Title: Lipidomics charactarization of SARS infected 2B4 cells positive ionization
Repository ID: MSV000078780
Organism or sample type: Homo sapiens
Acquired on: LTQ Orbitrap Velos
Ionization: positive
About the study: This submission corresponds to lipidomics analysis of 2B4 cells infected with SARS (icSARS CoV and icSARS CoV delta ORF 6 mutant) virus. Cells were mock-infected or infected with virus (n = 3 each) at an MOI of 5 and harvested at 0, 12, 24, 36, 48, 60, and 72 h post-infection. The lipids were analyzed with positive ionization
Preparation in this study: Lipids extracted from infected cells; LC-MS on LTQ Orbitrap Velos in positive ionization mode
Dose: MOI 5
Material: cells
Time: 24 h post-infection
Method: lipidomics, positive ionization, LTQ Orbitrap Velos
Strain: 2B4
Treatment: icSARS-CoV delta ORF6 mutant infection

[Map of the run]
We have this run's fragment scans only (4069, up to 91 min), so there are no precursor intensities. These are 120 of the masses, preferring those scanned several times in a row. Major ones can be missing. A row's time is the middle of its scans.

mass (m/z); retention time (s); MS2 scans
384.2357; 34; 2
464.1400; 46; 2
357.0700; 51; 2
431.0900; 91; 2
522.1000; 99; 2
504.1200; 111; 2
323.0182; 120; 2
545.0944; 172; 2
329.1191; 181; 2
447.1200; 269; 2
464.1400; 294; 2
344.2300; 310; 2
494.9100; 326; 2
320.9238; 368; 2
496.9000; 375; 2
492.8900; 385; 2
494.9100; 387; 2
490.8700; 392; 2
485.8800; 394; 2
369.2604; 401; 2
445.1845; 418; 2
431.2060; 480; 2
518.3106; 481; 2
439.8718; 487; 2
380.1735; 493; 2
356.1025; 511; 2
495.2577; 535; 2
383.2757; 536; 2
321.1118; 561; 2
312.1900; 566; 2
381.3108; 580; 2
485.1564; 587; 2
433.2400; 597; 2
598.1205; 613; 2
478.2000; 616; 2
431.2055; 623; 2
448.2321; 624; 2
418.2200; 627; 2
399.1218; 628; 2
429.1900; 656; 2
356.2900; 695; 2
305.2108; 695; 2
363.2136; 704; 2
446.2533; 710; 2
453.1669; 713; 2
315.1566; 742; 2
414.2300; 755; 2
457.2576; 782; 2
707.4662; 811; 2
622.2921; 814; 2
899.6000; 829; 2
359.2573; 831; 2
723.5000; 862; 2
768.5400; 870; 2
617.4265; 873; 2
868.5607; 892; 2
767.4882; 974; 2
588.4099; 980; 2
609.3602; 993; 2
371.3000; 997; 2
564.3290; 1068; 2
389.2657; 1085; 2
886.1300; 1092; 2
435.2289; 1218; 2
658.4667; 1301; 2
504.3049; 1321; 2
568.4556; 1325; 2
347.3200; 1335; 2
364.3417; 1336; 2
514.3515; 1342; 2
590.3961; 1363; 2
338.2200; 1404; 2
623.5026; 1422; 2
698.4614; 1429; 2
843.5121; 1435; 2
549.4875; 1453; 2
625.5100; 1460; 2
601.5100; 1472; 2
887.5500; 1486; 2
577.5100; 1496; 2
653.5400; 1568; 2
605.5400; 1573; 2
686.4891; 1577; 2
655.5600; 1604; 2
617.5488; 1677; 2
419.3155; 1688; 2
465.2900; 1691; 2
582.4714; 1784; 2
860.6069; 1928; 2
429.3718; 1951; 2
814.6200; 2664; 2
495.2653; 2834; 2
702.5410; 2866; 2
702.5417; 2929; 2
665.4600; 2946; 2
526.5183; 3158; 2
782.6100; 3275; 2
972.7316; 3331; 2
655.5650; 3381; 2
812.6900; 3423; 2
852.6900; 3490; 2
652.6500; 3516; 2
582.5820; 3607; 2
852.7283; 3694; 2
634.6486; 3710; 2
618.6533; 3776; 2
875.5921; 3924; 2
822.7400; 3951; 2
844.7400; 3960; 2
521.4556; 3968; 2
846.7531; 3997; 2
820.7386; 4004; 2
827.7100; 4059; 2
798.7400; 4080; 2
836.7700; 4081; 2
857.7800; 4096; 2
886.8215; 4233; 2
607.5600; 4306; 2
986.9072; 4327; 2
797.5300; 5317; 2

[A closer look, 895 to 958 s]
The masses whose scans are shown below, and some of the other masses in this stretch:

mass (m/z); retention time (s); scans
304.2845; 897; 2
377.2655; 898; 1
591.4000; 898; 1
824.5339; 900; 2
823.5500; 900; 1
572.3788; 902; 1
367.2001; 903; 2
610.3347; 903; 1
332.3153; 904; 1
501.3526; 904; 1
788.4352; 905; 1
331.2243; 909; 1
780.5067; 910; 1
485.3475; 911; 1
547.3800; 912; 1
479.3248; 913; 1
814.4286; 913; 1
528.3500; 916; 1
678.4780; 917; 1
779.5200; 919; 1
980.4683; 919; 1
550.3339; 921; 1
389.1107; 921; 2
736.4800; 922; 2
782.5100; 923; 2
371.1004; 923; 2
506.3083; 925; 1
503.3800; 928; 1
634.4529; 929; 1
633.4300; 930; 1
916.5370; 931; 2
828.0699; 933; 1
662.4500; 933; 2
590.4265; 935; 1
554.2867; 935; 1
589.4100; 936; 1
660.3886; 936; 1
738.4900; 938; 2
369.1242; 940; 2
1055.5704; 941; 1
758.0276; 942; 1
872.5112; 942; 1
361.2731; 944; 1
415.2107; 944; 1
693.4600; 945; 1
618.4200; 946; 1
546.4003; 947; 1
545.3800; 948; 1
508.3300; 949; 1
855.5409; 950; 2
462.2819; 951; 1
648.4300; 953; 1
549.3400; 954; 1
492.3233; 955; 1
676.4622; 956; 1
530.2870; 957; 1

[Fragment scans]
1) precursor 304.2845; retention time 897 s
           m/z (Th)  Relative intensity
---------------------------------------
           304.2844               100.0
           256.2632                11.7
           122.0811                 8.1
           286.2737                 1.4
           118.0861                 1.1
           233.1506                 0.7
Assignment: Losses from the precursor: H2O to 286.2737. Tentatively N,N-bis(2-hydroxyethyl)tridecan-1-amine oxide, CCCCCCCCCCCCC[N+]([O-])(CCO)CCO or a related isomer (C17H37NO3, [M+H]+). (p = 0.52). Class: Organonitrogen compounds.
Candidates for C17H37NO3 [M+H]+, with the chance of each:
  N,N-bis(2-hydroxyethyl)tridecan-1-amine oxide, CCCCCCCCCCCCC[N+]([O-])(CCO)CCO: 0.39
  something else: 0.61

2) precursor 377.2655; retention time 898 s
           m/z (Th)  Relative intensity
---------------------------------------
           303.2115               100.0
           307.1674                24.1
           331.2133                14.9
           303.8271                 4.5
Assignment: Best ion formula, uncertain: C21H38NaO4+. A better scan would help confirm this. Some main peaks are unassigned, so the spectrum may be mixed.

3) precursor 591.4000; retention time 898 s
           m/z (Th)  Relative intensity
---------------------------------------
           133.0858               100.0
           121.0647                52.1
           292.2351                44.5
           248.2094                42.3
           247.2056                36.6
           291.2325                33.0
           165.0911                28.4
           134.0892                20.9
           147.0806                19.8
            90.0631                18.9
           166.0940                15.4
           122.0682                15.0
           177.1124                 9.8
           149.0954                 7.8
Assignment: Fragments with one fitting formula: 165.0911 C10H13O2+, 133.0858 C6H13O3+, 121.0647 C8H9O+. Candidate ion formulas, none certain: C33H55N2O7+, score 0.33. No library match.

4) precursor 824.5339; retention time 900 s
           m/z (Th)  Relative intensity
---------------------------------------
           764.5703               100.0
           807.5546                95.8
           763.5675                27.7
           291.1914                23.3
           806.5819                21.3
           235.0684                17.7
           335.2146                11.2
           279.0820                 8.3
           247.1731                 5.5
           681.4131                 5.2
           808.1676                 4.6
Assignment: Composition C41H78NO15+; not identified further. A better scan would help confirm this. Some main peaks are unassigned, so the spectrum may be mixed.

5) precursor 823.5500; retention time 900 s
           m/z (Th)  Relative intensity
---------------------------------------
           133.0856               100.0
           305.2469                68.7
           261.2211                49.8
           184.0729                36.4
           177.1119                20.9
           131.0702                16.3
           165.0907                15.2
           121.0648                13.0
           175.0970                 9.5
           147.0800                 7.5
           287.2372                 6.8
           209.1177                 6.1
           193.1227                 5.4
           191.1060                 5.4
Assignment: Fragments with one fitting formula: 133.0856 C6H13O3+, 131.0702 C6H11O3+, 121.0648 C8H9O+. No confident formula. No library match.

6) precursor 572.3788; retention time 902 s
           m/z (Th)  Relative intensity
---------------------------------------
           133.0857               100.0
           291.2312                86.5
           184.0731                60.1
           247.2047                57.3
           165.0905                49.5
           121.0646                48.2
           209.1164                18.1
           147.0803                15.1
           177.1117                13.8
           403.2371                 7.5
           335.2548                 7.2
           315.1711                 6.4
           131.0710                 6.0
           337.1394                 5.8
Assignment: Fragments with one fitting formula: 133.0857 C6H13O3+, 121.0646 C8H9O+. No confident formula. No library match.

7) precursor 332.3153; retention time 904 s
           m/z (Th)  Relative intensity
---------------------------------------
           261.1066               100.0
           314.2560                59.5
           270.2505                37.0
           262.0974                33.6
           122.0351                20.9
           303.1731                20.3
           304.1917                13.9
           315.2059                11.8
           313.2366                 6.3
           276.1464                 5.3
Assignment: Best ion formula, uncertain: C19H42NO3+. Some main peaks are unassigned, so the spectrum may be mixed.

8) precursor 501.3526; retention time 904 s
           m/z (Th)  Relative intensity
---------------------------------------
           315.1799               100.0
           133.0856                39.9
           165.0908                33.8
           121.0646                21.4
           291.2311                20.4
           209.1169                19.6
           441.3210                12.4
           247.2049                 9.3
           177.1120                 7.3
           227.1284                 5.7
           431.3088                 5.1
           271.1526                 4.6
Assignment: Fragments with one fitting formula: 133.0856 C6H13O3+, 121.0646 C8H9O+. Candidate ion formulas, none certain: C26H49N2O7+, score 0.48. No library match.

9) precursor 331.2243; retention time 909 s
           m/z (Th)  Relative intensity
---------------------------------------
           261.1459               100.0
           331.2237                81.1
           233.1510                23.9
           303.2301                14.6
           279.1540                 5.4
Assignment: Losses from the precursor: CO to 303.2301. Candidate ion formulas, none certain: C19H32NaO3+, score 0.11. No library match.

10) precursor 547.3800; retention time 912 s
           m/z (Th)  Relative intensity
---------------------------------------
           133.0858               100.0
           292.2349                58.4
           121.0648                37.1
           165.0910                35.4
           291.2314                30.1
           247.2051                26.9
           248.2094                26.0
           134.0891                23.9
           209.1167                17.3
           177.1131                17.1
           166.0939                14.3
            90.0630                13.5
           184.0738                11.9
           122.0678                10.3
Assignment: Fragments with one fitting formula: 133.0858 C6H13O3+, 121.0648 C8H9O+. No confident formula. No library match.

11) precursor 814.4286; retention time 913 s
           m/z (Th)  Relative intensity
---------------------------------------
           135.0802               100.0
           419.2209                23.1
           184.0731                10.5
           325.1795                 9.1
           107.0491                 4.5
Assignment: [M+NH4]+ of C51H56O8, probably CC(C)(c1ccc(O)cc1)c1ccc(OCC(O)COc2ccc(C(C)(C)c3ccc(OCC(O)COc4ccc(C(C)(C)c5ccc(O)cc5)cc4)cc3)cc2)cc1. (p = 0.72). Class: Benzene and substituted derivatives.
Candidates for C51H56O8 [M+NH4]+, with the chance of each:
  CC(C)(c1ccc(O)cc1)c1ccc(OCC(O)COc2ccc(C(C)(C)c3ccc(OCC(O)COc4ccc(C(C)(C)c5ccc(O)cc5)cc4)cc3)cc2)cc1: 0.72
  something else: 0.28

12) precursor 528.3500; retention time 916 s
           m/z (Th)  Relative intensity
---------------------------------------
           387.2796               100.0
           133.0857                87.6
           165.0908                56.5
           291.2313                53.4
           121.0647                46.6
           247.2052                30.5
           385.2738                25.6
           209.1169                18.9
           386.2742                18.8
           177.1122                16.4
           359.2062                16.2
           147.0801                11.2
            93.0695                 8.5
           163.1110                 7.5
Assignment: Fragments with one fitting formula: 133.0857 C6H13O3+, 121.0647 C8H9O+, 93.0695 C7H9+. Candidate ion formulas, none certain: C32H50NO3S+, score 0.35. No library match.

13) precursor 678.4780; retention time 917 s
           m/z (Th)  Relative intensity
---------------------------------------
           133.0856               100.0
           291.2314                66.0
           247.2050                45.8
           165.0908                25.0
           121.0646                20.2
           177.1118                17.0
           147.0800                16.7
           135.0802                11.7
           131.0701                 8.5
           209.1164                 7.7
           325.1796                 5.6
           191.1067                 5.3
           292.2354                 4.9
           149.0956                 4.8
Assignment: Tentatively CCCCCCCCCc1ccc(OCCOCCOCCOCCOCCOCCOCCOCCOCCOCCO)cc1 or a related isomer (C35H64O11, [M+NH4]+). (p = 0.53). Class: Phenol ethers.
Candidates for C35H64O11 [M+NH4]+, with the chance of each:
  CCCCCCCCCc1ccc(OCCOCCOCCOCCOCCOCCOCCOCCOCCOCCO)cc1: 0.34
  CC(C)CC(C)CC(C)c1ccc(OCCOCCOCCOCCOCCOCCOCCOCCOCCOCCO)cc1: 0.06
  CCC(C)CCC(CC)c1ccc(OCCOCCOCCOCCOCCOCCOCCOCCOCCOCCO)cc1: 0.06
  CCCCCCC(C)(C)c1ccc(OCCOCCOCCOCCOCCOCCOCCOCCOCCOCCO)cc1: 0.04
  CC(C)CCCCCCc1ccc(OCCOCCOCCOCCOCCOCCOCCOCCOCCOCCO)cc1: 0.03
  something else: 0.47

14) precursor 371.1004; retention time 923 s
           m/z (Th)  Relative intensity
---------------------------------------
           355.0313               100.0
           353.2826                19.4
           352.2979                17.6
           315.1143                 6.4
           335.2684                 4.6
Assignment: Likely siloxane background ion. A better scan would help confirm this. (p = 0.93)

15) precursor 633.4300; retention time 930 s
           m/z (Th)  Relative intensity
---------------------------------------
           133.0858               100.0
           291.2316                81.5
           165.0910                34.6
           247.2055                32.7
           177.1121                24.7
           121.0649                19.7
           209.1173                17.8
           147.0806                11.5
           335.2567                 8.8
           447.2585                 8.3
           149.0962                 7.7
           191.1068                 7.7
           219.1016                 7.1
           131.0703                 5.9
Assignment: Best ion formula, uncertain: C32H61N2O10+. (p = 0.57).
Candidates for C32H57NO10 [M+NH4]+, with the chance of each:
  CCCCCCCCCc1ccc(OCCOCCOCCOCCOCCOCCOCCOCCOC(N)=O)cc1 (in silico): 0.18
  something else: 0.82

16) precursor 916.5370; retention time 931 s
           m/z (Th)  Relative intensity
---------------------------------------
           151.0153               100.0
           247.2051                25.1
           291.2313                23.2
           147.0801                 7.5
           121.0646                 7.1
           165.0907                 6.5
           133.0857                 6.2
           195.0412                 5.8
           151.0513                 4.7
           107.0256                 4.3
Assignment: Fragments with one fitting formula: 133.0857 C6H13O3+, 121.0646 C8H9O+. No confident formula. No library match.

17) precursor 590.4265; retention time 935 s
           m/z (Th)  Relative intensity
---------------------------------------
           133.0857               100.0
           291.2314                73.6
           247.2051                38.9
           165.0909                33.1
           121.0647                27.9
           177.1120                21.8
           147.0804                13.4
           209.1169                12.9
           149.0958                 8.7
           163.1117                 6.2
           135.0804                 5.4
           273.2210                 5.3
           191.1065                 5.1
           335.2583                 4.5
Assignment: Tentatively CCCCCCCCCc1ccc(OCCOCCOCCOCCOCCOCCOCCOCCO)cc1 or a related isomer (C31H56O9, [M+NH4]+). (p = 0.52).
Candidates for C31H56O9 [M+NH4]+, with the chance of each:
  CCCCCCCCCc1ccc(OCCOCCOCCOCCOCCOCCOCCOCCO)cc1: 0.26
  CCCCCCC(C)(C)c1ccc(OCCOCCOCCOCCOCCOCCOCCOCCO)cc1: 0.06
  CCC(C)CCC(CC)c1ccc(OCCOCCOCCOCCOCCOCCOCCOCCO)cc1: 0.04
  CCCCC(CCCC)c1ccc(OCCOCCOCCOCCOCCOCCOCCOCCO)cc1: 0.04
  CCCCCC(C)(CC)c1ccc(OCCOCCOCCOCCOCCOCCOCCOCCO)cc1: 0.03
  something else: 0.57

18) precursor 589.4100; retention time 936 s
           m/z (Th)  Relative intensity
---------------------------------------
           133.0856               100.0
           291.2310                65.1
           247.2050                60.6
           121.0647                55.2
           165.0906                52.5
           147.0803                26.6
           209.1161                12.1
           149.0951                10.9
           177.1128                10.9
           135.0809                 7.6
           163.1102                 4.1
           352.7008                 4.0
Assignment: Fragments with one fitting formula: 135.0809 C9H11O+, 133.0856 C6H13O3+, 121.0647 C8H9O+. No confident formula. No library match.

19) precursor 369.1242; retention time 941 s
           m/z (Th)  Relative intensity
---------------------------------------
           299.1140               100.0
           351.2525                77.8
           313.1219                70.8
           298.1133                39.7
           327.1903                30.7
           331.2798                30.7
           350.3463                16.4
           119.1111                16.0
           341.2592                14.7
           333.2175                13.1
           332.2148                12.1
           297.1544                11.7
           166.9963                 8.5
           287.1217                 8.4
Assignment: Composition C21H22O4P+; not identified further. A better scan would help confirm this. Some main peaks are unassigned, so the spectrum may be mixed.

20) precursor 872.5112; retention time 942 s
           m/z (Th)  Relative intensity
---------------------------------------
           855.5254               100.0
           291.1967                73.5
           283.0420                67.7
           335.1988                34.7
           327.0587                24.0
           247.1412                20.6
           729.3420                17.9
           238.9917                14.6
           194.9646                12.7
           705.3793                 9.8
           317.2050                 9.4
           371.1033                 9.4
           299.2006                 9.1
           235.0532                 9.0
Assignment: Best ion formula, uncertain: C48H74NO13+. A better scan would help confirm this.

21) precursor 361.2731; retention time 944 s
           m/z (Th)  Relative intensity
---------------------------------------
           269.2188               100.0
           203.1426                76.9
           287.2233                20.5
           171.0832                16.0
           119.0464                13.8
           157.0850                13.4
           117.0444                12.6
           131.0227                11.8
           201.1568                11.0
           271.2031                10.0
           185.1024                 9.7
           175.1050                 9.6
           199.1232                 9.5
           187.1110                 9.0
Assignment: Best ion formula, uncertain: C23H37O3+. Some main peaks are unassigned, so the spectrum may be mixed.

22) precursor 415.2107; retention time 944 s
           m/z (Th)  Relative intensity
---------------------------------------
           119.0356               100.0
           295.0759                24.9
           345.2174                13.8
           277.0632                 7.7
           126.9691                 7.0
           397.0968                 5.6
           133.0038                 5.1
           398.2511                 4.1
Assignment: Best ion formula, uncertain: C24H31O6+. Another ion of the same compound would help confirm this. Some main peaks are unassigned, so the spectrum may be mixed.

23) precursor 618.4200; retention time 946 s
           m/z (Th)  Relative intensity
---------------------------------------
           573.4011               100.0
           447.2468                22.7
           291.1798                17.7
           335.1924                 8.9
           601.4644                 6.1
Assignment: Best ion formula, uncertain: C32H60NO10+. A better scan would help confirm this. (p = 0.79)

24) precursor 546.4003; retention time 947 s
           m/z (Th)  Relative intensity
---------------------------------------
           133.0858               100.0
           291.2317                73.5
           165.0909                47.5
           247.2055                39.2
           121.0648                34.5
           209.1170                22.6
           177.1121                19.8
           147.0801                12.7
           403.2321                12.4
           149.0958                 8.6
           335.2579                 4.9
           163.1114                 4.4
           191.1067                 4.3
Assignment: Tentatively CCCCCCCCCc1ccc(OCCOCCOCCOCCOCCOCCOCCO)cc1 or a related isomer (C29H52O8, [M+NH4]+). (p = 0.51).
Candidates for C29H52O8 [M+NH4]+, with the chance of each:
  CCCCCCCCCc1ccc(OCCOCCOCCOCCOCCOCCOCCO)cc1: 0.17
  CCCCCCC(C)(C)c1ccc(OCCOCCOCCOCCOCCOCCOCCO)cc1: 0.17
  something else: 0.66

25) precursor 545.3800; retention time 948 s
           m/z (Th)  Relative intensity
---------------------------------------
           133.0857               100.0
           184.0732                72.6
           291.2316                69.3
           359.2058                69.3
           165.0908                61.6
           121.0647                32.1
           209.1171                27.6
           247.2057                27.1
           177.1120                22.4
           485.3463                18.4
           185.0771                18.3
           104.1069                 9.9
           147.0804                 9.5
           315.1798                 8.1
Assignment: Fragments with one fitting formula: 133.0857 C6H13O3+, 121.0647 C8H9O+, 104.1069 C5H14NO+. No confident formula. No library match.

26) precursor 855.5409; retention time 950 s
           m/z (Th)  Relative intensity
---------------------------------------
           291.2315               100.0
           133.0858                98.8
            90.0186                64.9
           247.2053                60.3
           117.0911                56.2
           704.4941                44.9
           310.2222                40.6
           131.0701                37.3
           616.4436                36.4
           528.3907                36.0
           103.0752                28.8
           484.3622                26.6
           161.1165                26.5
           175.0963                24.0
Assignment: Fragments with one fitting formula: 133.0858 C6H13O3+, 131.0701 C6H11O3+, 117.0911 C6H13O2+, 103.0752 C5H11O2+. No confident formula. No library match.

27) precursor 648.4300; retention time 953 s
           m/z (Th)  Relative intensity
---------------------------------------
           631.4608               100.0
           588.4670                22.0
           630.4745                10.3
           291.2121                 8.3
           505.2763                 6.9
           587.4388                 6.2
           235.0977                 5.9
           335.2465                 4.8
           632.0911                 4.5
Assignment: Composition C33H62NO11+; not identified further. A better scan would help confirm this. Some main peaks are unassigned, so the spectrum may be mixed.

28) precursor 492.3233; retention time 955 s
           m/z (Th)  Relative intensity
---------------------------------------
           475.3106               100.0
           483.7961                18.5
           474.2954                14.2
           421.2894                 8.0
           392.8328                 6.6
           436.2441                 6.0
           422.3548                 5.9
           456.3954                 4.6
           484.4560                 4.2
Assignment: Best ion formula, uncertain: C28H47NO4P+. Another ion of the same compound would help confirm this. Some main peaks are unassigned, so the spectrum may be mixed.

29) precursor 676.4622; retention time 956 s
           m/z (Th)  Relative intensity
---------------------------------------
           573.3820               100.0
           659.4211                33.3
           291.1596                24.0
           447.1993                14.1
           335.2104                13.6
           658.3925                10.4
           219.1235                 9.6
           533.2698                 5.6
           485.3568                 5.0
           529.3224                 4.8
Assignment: Composition C35H66NO11+; not identified further. A better scan would help confirm this.

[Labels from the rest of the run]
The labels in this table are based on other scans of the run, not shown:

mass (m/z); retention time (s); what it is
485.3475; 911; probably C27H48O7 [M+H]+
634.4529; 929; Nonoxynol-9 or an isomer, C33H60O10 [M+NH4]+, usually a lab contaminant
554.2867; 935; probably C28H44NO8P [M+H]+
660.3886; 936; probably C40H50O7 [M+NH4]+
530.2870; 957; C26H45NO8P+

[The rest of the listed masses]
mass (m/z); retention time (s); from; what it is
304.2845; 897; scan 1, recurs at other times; tentatively N,N-bis(2-hydroxyethyl)tridecan-1-amine oxide or an isomer, C17H37NO3 [M+H]+, usually a lab contaminant (perhaps background, or a peak's tail)
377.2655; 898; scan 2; tentatively C21H38NaO4+ (the spectrum may be mixed)
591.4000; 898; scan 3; unassigned
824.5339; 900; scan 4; probably C41H78NO15+ (the spectrum may be mixed)
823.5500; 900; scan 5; unassigned
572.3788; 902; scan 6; unassigned
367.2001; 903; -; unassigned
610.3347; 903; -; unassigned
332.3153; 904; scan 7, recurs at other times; tentatively C19H42NO3+ (the spectrum may be mixed) (perhaps background, or a peak's tail)
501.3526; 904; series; likely an ethoxylated polymer, one of a series with steps of C2H4O
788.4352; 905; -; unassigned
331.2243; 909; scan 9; unassigned
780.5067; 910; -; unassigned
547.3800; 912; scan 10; unassigned
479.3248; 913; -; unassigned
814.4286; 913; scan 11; likely CC(C)(c1ccc(O)cc1)c1ccc(OCC(O)COc2ccc(C(C)(C)c3ccc(OCC(O)COc4ccc(C(C)(C)c5ccc(O)cc5)cc4)cc3)cc2)cc1, C51H56O8 [M+NH4]+, usually a lab contaminant
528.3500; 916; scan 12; unassigned
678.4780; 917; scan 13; tentatively CCCCCCCCCc1ccc(OCCOCCOCCOCCOCCOCCOCCOCCOCCOCCO)cc1 or an isomer, C35H64O11 [M+NH4]+, usually a lab contaminant
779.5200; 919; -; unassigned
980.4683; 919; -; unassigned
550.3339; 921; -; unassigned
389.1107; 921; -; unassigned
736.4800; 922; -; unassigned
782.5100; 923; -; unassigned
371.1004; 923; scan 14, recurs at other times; probably a siloxane background ion (perhaps background, or a peak's tail)
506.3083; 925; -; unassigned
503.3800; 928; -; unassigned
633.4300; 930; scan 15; tentatively C32H61N2O10+
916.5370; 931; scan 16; unassigned
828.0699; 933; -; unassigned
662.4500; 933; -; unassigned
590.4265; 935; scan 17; tentatively CCCCCCCCCc1ccc(OCCOCCOCCOCCOCCOCCOCCOCCO)cc1 or an isomer, C31H56O9 [M+NH4]+, usually a lab contaminant
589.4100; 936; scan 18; unassigned
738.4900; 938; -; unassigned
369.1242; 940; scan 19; probably C21H22O4P+ (the spectrum may be mixed)
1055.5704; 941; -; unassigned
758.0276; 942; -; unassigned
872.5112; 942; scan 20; tentatively C48H74NO13+
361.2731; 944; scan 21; tentatively C23H37O3+ (the spectrum may be mixed)
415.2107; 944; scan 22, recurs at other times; tentatively C24H31O6+ (the spectrum may be mixed) (perhaps background, or a peak's tail)
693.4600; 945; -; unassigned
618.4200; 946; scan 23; tentatively C32H60NO10+
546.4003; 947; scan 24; tentatively CCCCCCCCCc1ccc(OCCOCCOCCOCCOCCOCCOCCO)cc1 or an isomer, C29H52O8 [M+NH4]+, usually a lab contaminant
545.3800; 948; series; likely an ethoxylated polymer, one of a series with steps of C2H4O
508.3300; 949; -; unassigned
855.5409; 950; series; likely an ethoxylated polymer, one of a series with steps of C2H4O
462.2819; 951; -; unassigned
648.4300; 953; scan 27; probably C33H62NO11+ (the spectrum may be mixed)
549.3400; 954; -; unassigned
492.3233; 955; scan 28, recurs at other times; tentatively C28H47NO4P+ (the spectrum may be mixed) (perhaps background, or a peak's tail)
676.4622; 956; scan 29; probably C35H66NO11+, in a PEG-type series, so probably a contaminant